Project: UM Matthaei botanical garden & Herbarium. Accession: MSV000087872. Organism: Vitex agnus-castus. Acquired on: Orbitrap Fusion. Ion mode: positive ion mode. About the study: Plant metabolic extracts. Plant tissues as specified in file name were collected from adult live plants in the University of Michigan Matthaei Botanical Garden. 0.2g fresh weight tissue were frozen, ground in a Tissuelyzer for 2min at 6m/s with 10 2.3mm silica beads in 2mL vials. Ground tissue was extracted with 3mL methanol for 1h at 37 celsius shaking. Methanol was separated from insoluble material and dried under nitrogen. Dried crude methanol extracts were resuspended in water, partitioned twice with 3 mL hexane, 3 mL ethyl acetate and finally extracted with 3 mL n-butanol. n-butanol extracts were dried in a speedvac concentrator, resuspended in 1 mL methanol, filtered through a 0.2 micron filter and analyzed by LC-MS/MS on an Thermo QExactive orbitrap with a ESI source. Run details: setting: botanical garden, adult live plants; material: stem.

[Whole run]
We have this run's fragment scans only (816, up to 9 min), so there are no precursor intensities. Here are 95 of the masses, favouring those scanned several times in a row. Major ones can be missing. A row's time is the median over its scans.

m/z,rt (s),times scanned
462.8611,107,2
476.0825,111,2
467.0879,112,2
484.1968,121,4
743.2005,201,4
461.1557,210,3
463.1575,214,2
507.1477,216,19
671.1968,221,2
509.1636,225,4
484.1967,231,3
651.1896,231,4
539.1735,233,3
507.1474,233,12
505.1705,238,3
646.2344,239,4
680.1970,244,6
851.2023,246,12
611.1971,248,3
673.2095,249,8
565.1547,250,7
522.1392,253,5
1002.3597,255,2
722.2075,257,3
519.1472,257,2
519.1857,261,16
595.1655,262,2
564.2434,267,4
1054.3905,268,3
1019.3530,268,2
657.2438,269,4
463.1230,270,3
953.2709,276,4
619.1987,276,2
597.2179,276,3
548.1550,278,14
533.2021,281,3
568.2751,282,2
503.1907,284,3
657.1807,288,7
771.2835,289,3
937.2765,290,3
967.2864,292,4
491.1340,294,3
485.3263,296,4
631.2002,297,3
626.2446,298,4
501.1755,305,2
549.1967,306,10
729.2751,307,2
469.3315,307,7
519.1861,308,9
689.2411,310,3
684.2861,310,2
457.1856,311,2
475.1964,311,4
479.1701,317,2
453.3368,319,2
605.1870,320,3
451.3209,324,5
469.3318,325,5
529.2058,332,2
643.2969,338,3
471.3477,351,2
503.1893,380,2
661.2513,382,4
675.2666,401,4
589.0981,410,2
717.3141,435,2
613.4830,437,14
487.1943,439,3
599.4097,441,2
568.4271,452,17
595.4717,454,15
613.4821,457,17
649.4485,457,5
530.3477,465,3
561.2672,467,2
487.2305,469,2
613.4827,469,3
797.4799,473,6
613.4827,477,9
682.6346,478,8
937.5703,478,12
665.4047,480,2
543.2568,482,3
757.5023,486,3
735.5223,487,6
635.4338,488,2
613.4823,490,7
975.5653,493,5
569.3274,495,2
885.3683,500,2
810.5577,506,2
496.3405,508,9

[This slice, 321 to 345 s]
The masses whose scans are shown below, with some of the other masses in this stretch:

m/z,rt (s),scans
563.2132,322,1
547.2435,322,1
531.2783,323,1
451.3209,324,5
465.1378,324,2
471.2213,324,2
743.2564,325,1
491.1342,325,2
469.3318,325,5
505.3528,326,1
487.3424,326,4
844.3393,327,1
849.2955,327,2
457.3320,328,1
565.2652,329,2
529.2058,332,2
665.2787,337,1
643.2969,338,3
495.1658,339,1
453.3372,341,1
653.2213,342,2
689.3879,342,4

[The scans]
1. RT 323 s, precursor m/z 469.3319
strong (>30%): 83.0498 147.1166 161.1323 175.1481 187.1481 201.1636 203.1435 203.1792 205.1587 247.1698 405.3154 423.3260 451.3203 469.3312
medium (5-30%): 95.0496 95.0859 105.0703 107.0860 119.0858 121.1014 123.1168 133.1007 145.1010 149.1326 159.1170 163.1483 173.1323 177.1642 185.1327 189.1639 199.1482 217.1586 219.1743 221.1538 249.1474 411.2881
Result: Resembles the [M+H]+ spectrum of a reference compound (C=C(C)C1CCC2(C(=O)O)CCC3(C)C(CCC4C5(C)CCC(=O)C(C)(C)C5C(O)CC43C)C12, m/z 471.3469); the precursor differs by -H2. (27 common, 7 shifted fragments) Formula C30H44O4, [M+H]+. The formula is firmer than the structure.
Assigned peaks: m/z 95.0859 C7H11+; m/z 105.0703 C8H9+; m/z 107.0860 C8H11+; m/z 119.0858 C9H11+; m/z 121.1014 C9H13+; m/z 123.1168 C9H15+; m/z 133.1007 C10H13+; m/z 145.1010 C11H13+; m/z 147.1166 C11H15+; m/z 149.1326 C11H17+; m/z 159.1170 C12H15+; m/z 161.1323 C12H17+; m/z 163.1483 C12H19+; m/z 173.1323 C13H17+; m/z 175.1481 C13H19+; m/z 177.1642 C13H21+; m/z 185.1327 C14H17+; m/z 187.1481 C14H19+; m/z 189.1639 C14H21+; m/z 199.1482 C15H19+; m/z 201.1636 C15H21+; m/z 203.1435 C14H19O+; m/z 203.1792 C15H23+; m/z 205.1587 C14H21O+; m/z 217.1586 C15H21O+; m/z 219.1743 C15H23O+; m/z 405.3154 C29H41O+ (loss of CH2O2 + H2O); m/z 451.3203 C30H43O3+ (loss of H2O); m/z 469.3312 C30H45O4+ (precursor)

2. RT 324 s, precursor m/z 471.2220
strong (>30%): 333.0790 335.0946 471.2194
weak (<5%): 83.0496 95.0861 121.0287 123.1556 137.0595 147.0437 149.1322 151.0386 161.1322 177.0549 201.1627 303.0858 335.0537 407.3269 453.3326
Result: Likely formula C21H36O10 ([M+Na]+, ion C21H36NaO10+).
Candidates for C21H36O10 [M+Na]+, with the chance of each: CC(C)=CCCC(C)=CCOC1OC(COC2OC(CO)C(O)C2O)C(O)C(O)C1O (0.09); Linalyl beta-vicianoside, C=CC(C)(CCC=C(C)C)OC1OC(COC2OCC(O)C(O)C2O)C(O)C(O)C1O (0.06); C=CC(C)(CCC=C(C)C)OC1OC(COC2OC(CO)C(O)C2O)C(O)C(O)C1O (0.05); C=CC(C)(CCC=C(C)C)OC1OC(COC2OCC(O)(CO)C2O)C(O)C(O)C1O (0.04); not listed (0.76)
Assigned peaks: m/z 147.0437 C9H7O2+; m/z 151.0386 C8H7O3+; m/z 333.0790 C11H18NaO10+; m/z 335.0946 C11H20NaO10+; m/z 471.2194 C21H36NaO10+ (precursor)

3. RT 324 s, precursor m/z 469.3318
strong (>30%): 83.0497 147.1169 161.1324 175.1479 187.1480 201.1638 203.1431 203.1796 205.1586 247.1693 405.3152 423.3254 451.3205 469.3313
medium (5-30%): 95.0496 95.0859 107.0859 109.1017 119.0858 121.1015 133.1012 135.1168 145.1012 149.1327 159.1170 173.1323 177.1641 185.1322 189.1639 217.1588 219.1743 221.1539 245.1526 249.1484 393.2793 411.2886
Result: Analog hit: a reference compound | C=C(C)C1CCC2(C(=O)O)CCC3(C)C(CCC4C5(C)CCC(=O)C(C)(C)C5C(O)CC43C)C12 | [M+H]+ | delta -2.0157 | -H2. (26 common, 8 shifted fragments) Likely C30H44O4, observed as [M+H]+. The formula is firmer than the structure.
Assigned peaks: m/z 95.0859 C7H11+; m/z 107.0859 C8H11+; m/z 109.1017 C8H13+; m/z 119.0858 C9H11+; m/z 121.1015 C9H13+; m/z 133.1012 C10H13+; m/z 135.1168 C10H15+; m/z 145.1012 C11H13+; m/z 147.1169 C11H15+; m/z 149.1327 C11H17+; m/z 159.1170 C12H15+; m/z 161.1324 C12H17+; m/z 173.1323 C13H17+; m/z 175.1479 C13H19+; m/z 177.1641 C13H21+; m/z 185.1322 C14H17+; m/z 187.1480 C14H19+; m/z 189.1639 C14H21+; m/z 201.1638 C15H21+; m/z 203.1431 C14H19O+; m/z 203.1796 C15H23+; m/z 205.1586 C14H21O+; m/z 217.1588 C15H21O+; m/z 219.1743 C15H23O+; m/z 405.3152 C29H41O+ (loss of CH2O2 + H2O); m/z 451.3205 C30H43O3+ (loss of H2O); m/z 469.3313 C30H45O4+ (precursor)

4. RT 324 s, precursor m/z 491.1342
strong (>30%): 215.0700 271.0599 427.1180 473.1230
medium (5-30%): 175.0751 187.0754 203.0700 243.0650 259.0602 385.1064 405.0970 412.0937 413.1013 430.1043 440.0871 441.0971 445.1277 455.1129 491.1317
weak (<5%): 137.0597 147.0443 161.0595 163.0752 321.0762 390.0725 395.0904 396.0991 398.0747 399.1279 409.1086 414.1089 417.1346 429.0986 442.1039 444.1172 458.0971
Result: The ion is C27H23O9+.
Assigned peaks: m/z 161.0595 C10H9O2+; m/z 175.0751 C11H11O2+; m/z 187.0754 C12H11O2+; m/z 203.0700 C12H11O3+; m/z 215.0700 C13H11O3+; m/z 243.0650 C14H11O4+; m/z 259.0602 C14H11O5+; m/z 271.0599 C15H11O5+; m/z 385.1064 C24H17O5+; m/z 395.0904 C25H15O5+; m/z 405.0970 C23H17O7+ (loss of C4H6O2); m/z 412.0937 C25H16O6+•; m/z 413.1013 C25H17O6+ (loss of C2H6O3); m/z 427.1180 C26H19O6+ (loss of CH2O2 + H2O); m/z 430.1043 C25H18O7+•; m/z 441.0971 C26H17O7+; m/z 445.1277 C26H21O7+ (loss of CH2O2); m/z 455.1129 C27H19O7+ (loss of 2 H2O); m/z 473.1230 C27H21O8+ (loss of H2O); m/z 491.1317 C27H23O9+ (precursor)

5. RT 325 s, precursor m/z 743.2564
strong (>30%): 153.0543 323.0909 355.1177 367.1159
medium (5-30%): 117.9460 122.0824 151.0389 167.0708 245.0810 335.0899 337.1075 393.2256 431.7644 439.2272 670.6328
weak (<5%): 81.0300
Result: Tentative composition C37H43O16+.
Assigned peaks: m/z 151.0389 C8H7O3+; m/z 153.0543 C8H9O3+; m/z 167.0708 C9H11O3+; m/z 245.0810 C14H13O4+; m/z 323.0909 C19H15O5+; m/z 337.1075 C20H17O5+; m/z 355.1177 C20H19O6+; m/z 393.2256 C22H33O6+; m/z 439.2272 C30H31O3+

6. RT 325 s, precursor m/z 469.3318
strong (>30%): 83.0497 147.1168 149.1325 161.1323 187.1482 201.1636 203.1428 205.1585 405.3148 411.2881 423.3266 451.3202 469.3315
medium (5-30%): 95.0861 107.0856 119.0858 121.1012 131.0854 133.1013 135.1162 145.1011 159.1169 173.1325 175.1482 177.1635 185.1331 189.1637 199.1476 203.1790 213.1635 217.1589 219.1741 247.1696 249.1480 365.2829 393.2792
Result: The ion is C30H45O4+. Class: Prenol lipids.
Assigned peaks: m/z 83.0497 C5H7O+; m/z 95.0861 C7H11+; m/z 107.0856 C8H11+; m/z 119.0858 C9H11+; m/z 121.1012 C9H13+; m/z 131.0854 C10H11+; m/z 133.1013 C10H13+; m/z 135.1162 C10H15+; m/z 145.1011 C11H13+; m/z 147.1168 C11H15+; m/z 149.1325 C11H17+; m/z 159.1169 C12H15+; m/z 161.1323 C12H17+; m/z 173.1325 C13H17+; m/z 175.1482 C13H19+; m/z 177.1635 C13H21+; m/z 185.1331 C14H17+; m/z 187.1482 C14H19+; m/z 189.1637 C14H21+; m/z 199.1476 C15H19+; m/z 201.1636 C15H21+; m/z 203.1428 C14H19O+; m/z 203.1790 C15H23+; m/z 205.1585 C14H21O+; m/z 213.1635 C16H21+; m/z 217.1589 C15H21O+; m/z 219.1741 C15H23O+; m/z 247.1696 C16H23O2+; m/z 249.1480 C15H21O3+; m/z 365.2829 C26H37O+; m/z 393.2792 C27H37O2+ (loss of C3H8O2); m/z 405.3148 C29H41O+ (loss of CH2O2 + H2O); m/z 411.2881 C27H39O3+ (loss of C3H6O); m/z 423.3266 C29H43O2+ (loss of CH2O2); m/z 451.3202 C30H43O3+ (loss of H2O); m/z 469.3315 C30H45O4+ (precursor)

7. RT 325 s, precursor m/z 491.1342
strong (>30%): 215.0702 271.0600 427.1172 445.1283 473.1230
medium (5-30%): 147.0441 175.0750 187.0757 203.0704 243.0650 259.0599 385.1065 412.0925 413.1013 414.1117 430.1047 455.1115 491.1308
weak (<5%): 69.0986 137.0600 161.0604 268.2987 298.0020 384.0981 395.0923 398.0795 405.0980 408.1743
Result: The ion is C27H23O9+.
Assigned peaks: m/z 137.0600 C8H9O2+; m/z 147.0441 C9H7O2+; m/z 175.0750 C11H11O2+; m/z 187.0757 C12H11O2+; m/z 203.0704 C12H11O3+; m/z 215.0702 C13H11O3+; m/z 243.0650 C14H11O4+; m/z 259.0599 C14H11O5+; m/z 271.0600 C15H11O5+; m/z 385.1065 C24H17O5+; m/z 395.0923 C25H15O5+; m/z 405.0980 C23H17O7+ (loss of C4H6O2); m/z 412.0925 C25H16O6+•; m/z 413.1013 C25H17O6+ (loss of C2H6O3); m/z 427.1172 C26H19O6+ (loss of CH2O2 + H2O); m/z 430.1047 C25H18O7+•; m/z 445.1283 C26H21O7+ (loss of CH2O2); m/z 455.1115 C27H19O7+ (loss of 2 H2O); m/z 473.1230 C27H21O8+ (loss of H2O); m/z 491.1308 C27H23O9+ (precursor)

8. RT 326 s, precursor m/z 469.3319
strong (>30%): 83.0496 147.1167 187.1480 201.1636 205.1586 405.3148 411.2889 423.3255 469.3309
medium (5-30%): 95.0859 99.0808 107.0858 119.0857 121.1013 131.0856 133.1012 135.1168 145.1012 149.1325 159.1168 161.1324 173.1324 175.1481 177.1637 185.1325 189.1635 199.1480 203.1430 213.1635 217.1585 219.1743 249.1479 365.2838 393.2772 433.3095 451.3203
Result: The ion is C30H45O4+. Class: Prenol lipids.
Assigned peaks: m/z 83.0496 C5H7O+; m/z 95.0859 C7H11+; m/z 99.0808 C6H11O+; m/z 107.0858 C8H11+; m/z 119.0857 C9H11+; m/z 121.1013 C9H13+; m/z 131.0856 C10H11+; m/z 133.1012 C10H13+; m/z 135.1168 C10H15+; m/z 145.1012 C11H13+; m/z 147.1167 C11H15+; m/z 149.1325 C11H17+; m/z 159.1168 C12H15+; m/z 161.1324 C12H17+; m/z 173.1324 C13H17+; m/z 175.1481 C13H19+; m/z 177.1637 C13H21+; m/z 185.1325 C14H17+; m/z 187.1480 C14H19+; m/z 189.1635 C14H21+; m/z 199.1480 C15H19+; m/z 201.1636 C15H21+; m/z 203.1430 C14H19O+; m/z 205.1586 C14H21O+; m/z 213.1635 C16H21+; m/z 217.1585 C15H21O+; m/z 219.1743 C15H23O+; m/z 249.1479 C15H21O3+; m/z 365.2838 C26H37O+; m/z 393.2772 C27H37O2+ (loss of C3H8O2); m/z 405.3148 C29H41O+ (loss of CH2O2 + H2O); m/z 411.2889 C27H39O3+ (loss of C3H6O); m/z 423.3255 C29H43O2+ (loss of CH2O2); m/z 433.3095 C30H41O2+ (loss of 2 H2O); m/z 451.3203 C30H43O3+ (loss of H2O); m/z 469.3309 C30H45O4+ (precursor)

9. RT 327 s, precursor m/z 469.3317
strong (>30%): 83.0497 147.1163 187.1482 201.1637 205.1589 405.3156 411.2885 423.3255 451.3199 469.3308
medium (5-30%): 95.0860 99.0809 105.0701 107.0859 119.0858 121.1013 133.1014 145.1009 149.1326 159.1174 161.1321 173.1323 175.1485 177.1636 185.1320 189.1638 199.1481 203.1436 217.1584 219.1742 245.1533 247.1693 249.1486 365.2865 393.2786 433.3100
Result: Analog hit: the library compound | C=C(C)C1CCC2(C(=O)O)CCC3(C)C(CCC4C5(C)CCC(=O)C(C)(C)C5C(O)CC43C)C12 | [M+H]+ | delta -2.0157 | -H2. (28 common, 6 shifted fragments) Formula C30H44O4, [M+H]+. The scaffold is a hypothesis.
Assigned peaks: m/z 95.0860 C7H11+; m/z 105.0701 C8H9+; m/z 107.0859 C8H11+; m/z 119.0858 C9H11+; m/z 121.1013 C9H13+; m/z 133.1014 C10H13+; m/z 145.1009 C11H13+; m/z 147.1163 C11H15+; m/z 149.1326 C11H17+; m/z 159.1174 C12H15+; m/z 161.1321 C12H17+; m/z 173.1323 C13H17+; m/z 175.1485 C13H19+; m/z 177.1636 C13H21+; m/z 185.1320 C14H17+; m/z 187.1482 C14H19+; m/z 189.1638 C14H21+; m/z 199.1481 C15H19+; m/z 201.1637 C15H21+; m/z 203.1436 C14H19O+; m/z 205.1589 C14H21O+; m/z 217.1584 C15H21O+; m/z 219.1742 C15H23O+; m/z 405.3156 C29H41O+ (loss of CH2O2 + H2O); m/z 433.3100 C30H41O2+ (loss of 2 H2O); m/z 451.3199 C30H43O3+ (loss of H2O); m/z 469.3308 C30H45O4+ (precursor)

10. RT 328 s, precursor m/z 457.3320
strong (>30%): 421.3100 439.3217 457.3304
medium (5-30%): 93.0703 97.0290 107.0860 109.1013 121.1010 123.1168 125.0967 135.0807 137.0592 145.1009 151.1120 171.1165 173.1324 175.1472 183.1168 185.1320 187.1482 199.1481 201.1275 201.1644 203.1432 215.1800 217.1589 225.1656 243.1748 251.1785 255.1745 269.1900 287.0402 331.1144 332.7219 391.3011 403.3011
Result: The ion is C29H45O4+.
Assigned peaks: m/z 93.0703 C7H9+; m/z 97.0290 C5H5O2+; m/z 107.0860 C8H11+; m/z 109.1013 C8H13+; m/z 121.1010 C9H13+; m/z 123.1168 C9H15+; m/z 125.0967 C8H13O+; m/z 135.0807 C9H11O+; m/z 137.0592 C8H9O2+; m/z 145.1009 C11H13+; m/z 151.1120 C10H15O+; m/z 171.1165 C13H15+; m/z 173.1324 C13H17+; m/z 183.1168 C14H15+; m/z 185.1320 C14H17+; m/z 187.1482 C14H19+; m/z 199.1481 C15H19+; m/z 201.1275 C14H17O+; m/z 201.1644 C15H21+; m/z 203.1432 C14H19O+; m/z 215.1800 C16H23+; m/z 217.1589 C15H21O+; m/z 243.1748 C17H23O+; m/z 251.1785 C19H23+; m/z 255.1745 C18H23O+; m/z 269.1900 C19H25O+; m/z 391.3011 C28H39O+; m/z 403.3011 C29H39O+ (loss of 3 H2O); m/z 421.3100 C29H41O2+ (loss of 2 H2O); m/z 439.3217 C29H43O3+ (loss of H2O); m/z 457.3304 C29H45O4+ (precursor)

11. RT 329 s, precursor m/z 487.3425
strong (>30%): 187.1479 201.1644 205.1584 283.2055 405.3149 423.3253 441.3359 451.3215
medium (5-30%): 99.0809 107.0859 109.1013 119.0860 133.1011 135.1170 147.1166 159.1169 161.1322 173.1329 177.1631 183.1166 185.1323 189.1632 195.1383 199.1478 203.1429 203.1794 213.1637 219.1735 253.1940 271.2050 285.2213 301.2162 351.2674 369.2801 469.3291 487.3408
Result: The ion is C30H47O5+.
Assigned peaks: m/z 99.0809 C6H11O+; m/z 107.0859 C8H11+; m/z 109.1013 C8H13+; m/z 119.0860 C9H11+; m/z 133.1011 C10H13+; m/z 135.1170 C10H15+; m/z 147.1166 C11H15+; m/z 159.1169 C12H15+; m/z 161.1322 C12H17+; m/z 173.1329 C13H17+; m/z 177.1631 C13H21+; m/z 183.1166 C14H15+; m/z 185.1323 C14H17+; m/z 187.1479 C14H19+; m/z 189.1632 C14H21+; m/z 195.1383 C12H19O2+; m/z 199.1478 C15H19+; m/z 201.1644 C15H21+; m/z 203.1429 C14H19O+; m/z 203.1794 C15H23+; m/z 205.1584 C14H21O+; m/z 213.1637 C16H21+; m/z 219.1735 C15H23O+; m/z 253.1940 C19H25+; m/z 271.2050 C19H27O+; m/z 283.2055 C20H27O+; m/z 285.2213 C20H29O+; m/z 301.2162 C20H29O2+; m/z 351.2674 C25H35O+; m/z 369.2801 C25H37O2+; m/z 405.3149 C29H41O+; m/z 423.3253 C29H43O2+ (loss of CH2O2 + H2O); m/z 441.3359 C29H45O3+ (loss of CH2O2); m/z 451.3215 C30H43O3+ (loss of 2 H2O); m/z 487.3408 C30H47O5+ (precursor)

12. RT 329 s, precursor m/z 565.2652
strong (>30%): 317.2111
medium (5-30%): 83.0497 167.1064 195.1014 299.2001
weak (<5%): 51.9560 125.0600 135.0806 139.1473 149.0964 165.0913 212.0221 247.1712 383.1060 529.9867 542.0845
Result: Likely formula C29H40O11 ([M+H]+, ion C29H41O11+). Class: Prenol lipids.
Assigned peaks: m/z 83.0497 C5H7O+; m/z 125.0600 C7H9O2+; m/z 149.0964 C10H13O+; m/z 167.1064 C10H15O2+; m/z 195.1014 C11H15O3+; m/z 299.2001 C20H27O2+; m/z 317.2111 C20H29O3+

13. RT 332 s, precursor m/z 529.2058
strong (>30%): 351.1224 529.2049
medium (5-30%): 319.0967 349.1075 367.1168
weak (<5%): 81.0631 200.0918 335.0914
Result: Tentative composition C26H34NaO10+. Another ion of the same compound would help confirm this.
Assigned peaks: m/z 351.1224 C19H20NaO5+; m/z 367.1168 C19H20NaO6+; m/z 529.2049 C26H34NaO10+ (precursor)

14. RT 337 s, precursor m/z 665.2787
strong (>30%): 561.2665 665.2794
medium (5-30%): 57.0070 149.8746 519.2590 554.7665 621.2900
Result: Tentative composition C31H46NaO14+.
Assigned peaks: m/z 561.2665 C28H42NaO10+; m/z 621.2900 C30H46NaO12+ (loss of CO2); m/z 665.2794 C31H46NaO14+ (precursor)

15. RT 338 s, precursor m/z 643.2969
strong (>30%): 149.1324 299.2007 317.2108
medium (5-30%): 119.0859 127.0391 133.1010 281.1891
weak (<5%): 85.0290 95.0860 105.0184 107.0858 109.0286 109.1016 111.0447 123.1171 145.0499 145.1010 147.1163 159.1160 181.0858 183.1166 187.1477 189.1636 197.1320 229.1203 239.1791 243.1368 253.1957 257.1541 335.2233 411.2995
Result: Tentative composition C31H47O14+.
Assigned peaks: m/z 95.0860 C7H11+; m/z 109.0286 C6H5O2+; m/z 119.0859 C9H11+; m/z 127.0391 C6H7O3+; m/z 133.1010 C10H13+; m/z 149.1324 C11H17+; m/z 239.1791 C18H23+; m/z 253.1957 C19H25+; m/z 257.1541 C17H21O2+; m/z 281.1891 C20H25O+; m/z 299.2007 C20H27O2+; m/z 317.2108 C20H29O3+

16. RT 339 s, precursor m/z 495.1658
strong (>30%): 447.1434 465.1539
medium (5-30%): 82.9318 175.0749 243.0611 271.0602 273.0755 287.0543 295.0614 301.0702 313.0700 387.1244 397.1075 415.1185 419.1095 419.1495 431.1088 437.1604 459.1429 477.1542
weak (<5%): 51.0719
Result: Mass differences fit H2O to 477.1542, CH2O to 465.1539.

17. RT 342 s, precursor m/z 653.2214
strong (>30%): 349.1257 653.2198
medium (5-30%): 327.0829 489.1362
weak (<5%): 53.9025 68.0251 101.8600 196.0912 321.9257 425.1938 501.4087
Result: Tentative composition C29H42KO14+. Another ion of the same compound would help confirm this.
Assigned peaks: m/z 327.0829 C13H20KO7+; m/z 349.1257 C13H26KO8+; m/z 489.1362 C19H30KO12+; m/z 653.2198 C29H42KO14+ (precursor)

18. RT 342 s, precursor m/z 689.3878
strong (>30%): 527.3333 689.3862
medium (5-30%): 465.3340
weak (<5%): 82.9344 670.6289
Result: The ion is C36H58NaO11+. Class: Prenol lipids.
Assigned peaks: m/z 465.3340 C29H46NaO3+; m/z 527.3333 C30H48NaO6+; m/z 689.3862 C36H58NaO11+ (precursor)

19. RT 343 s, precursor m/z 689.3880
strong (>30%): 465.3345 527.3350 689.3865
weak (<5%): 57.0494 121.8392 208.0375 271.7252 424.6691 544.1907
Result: The ion is C36H58NaO11+. Class: Prenol lipids.
Assigned peaks: m/z 527.3350 C30H48NaO6+; m/z 689.3865 C36H58NaO11+ (precursor)

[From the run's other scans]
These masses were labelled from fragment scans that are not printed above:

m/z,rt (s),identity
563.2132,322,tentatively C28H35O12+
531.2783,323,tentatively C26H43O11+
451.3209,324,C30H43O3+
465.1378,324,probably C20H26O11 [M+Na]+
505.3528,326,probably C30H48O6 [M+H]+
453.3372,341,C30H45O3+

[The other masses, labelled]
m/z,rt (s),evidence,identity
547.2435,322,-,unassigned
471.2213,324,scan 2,probably C21H36O10 [M+Na]+
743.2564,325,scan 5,tentatively C37H43O16+
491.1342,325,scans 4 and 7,C27H23O9+
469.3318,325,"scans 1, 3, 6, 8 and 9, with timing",probably [M+H-2H2O]+ of the molecule that gives 505.3528 (C30H48O6)
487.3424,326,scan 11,C30H47O5+
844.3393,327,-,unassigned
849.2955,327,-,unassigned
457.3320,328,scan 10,C29H45O4+
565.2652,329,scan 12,probably C29H40O11 [M+H]+
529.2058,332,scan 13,tentatively C26H34NaO10+
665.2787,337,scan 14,tentatively C31H46NaO14+
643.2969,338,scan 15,tentatively C31H47O14+
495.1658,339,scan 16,unassigned
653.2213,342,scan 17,tentatively C29H42KO14+
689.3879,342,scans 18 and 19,C36H58NaO11+

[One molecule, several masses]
- At 326 s, 2 masses probably come from one molecule, C30H48O6: 505.3528 [M+H]+ and 469.3318 [M+H-2H2O]+.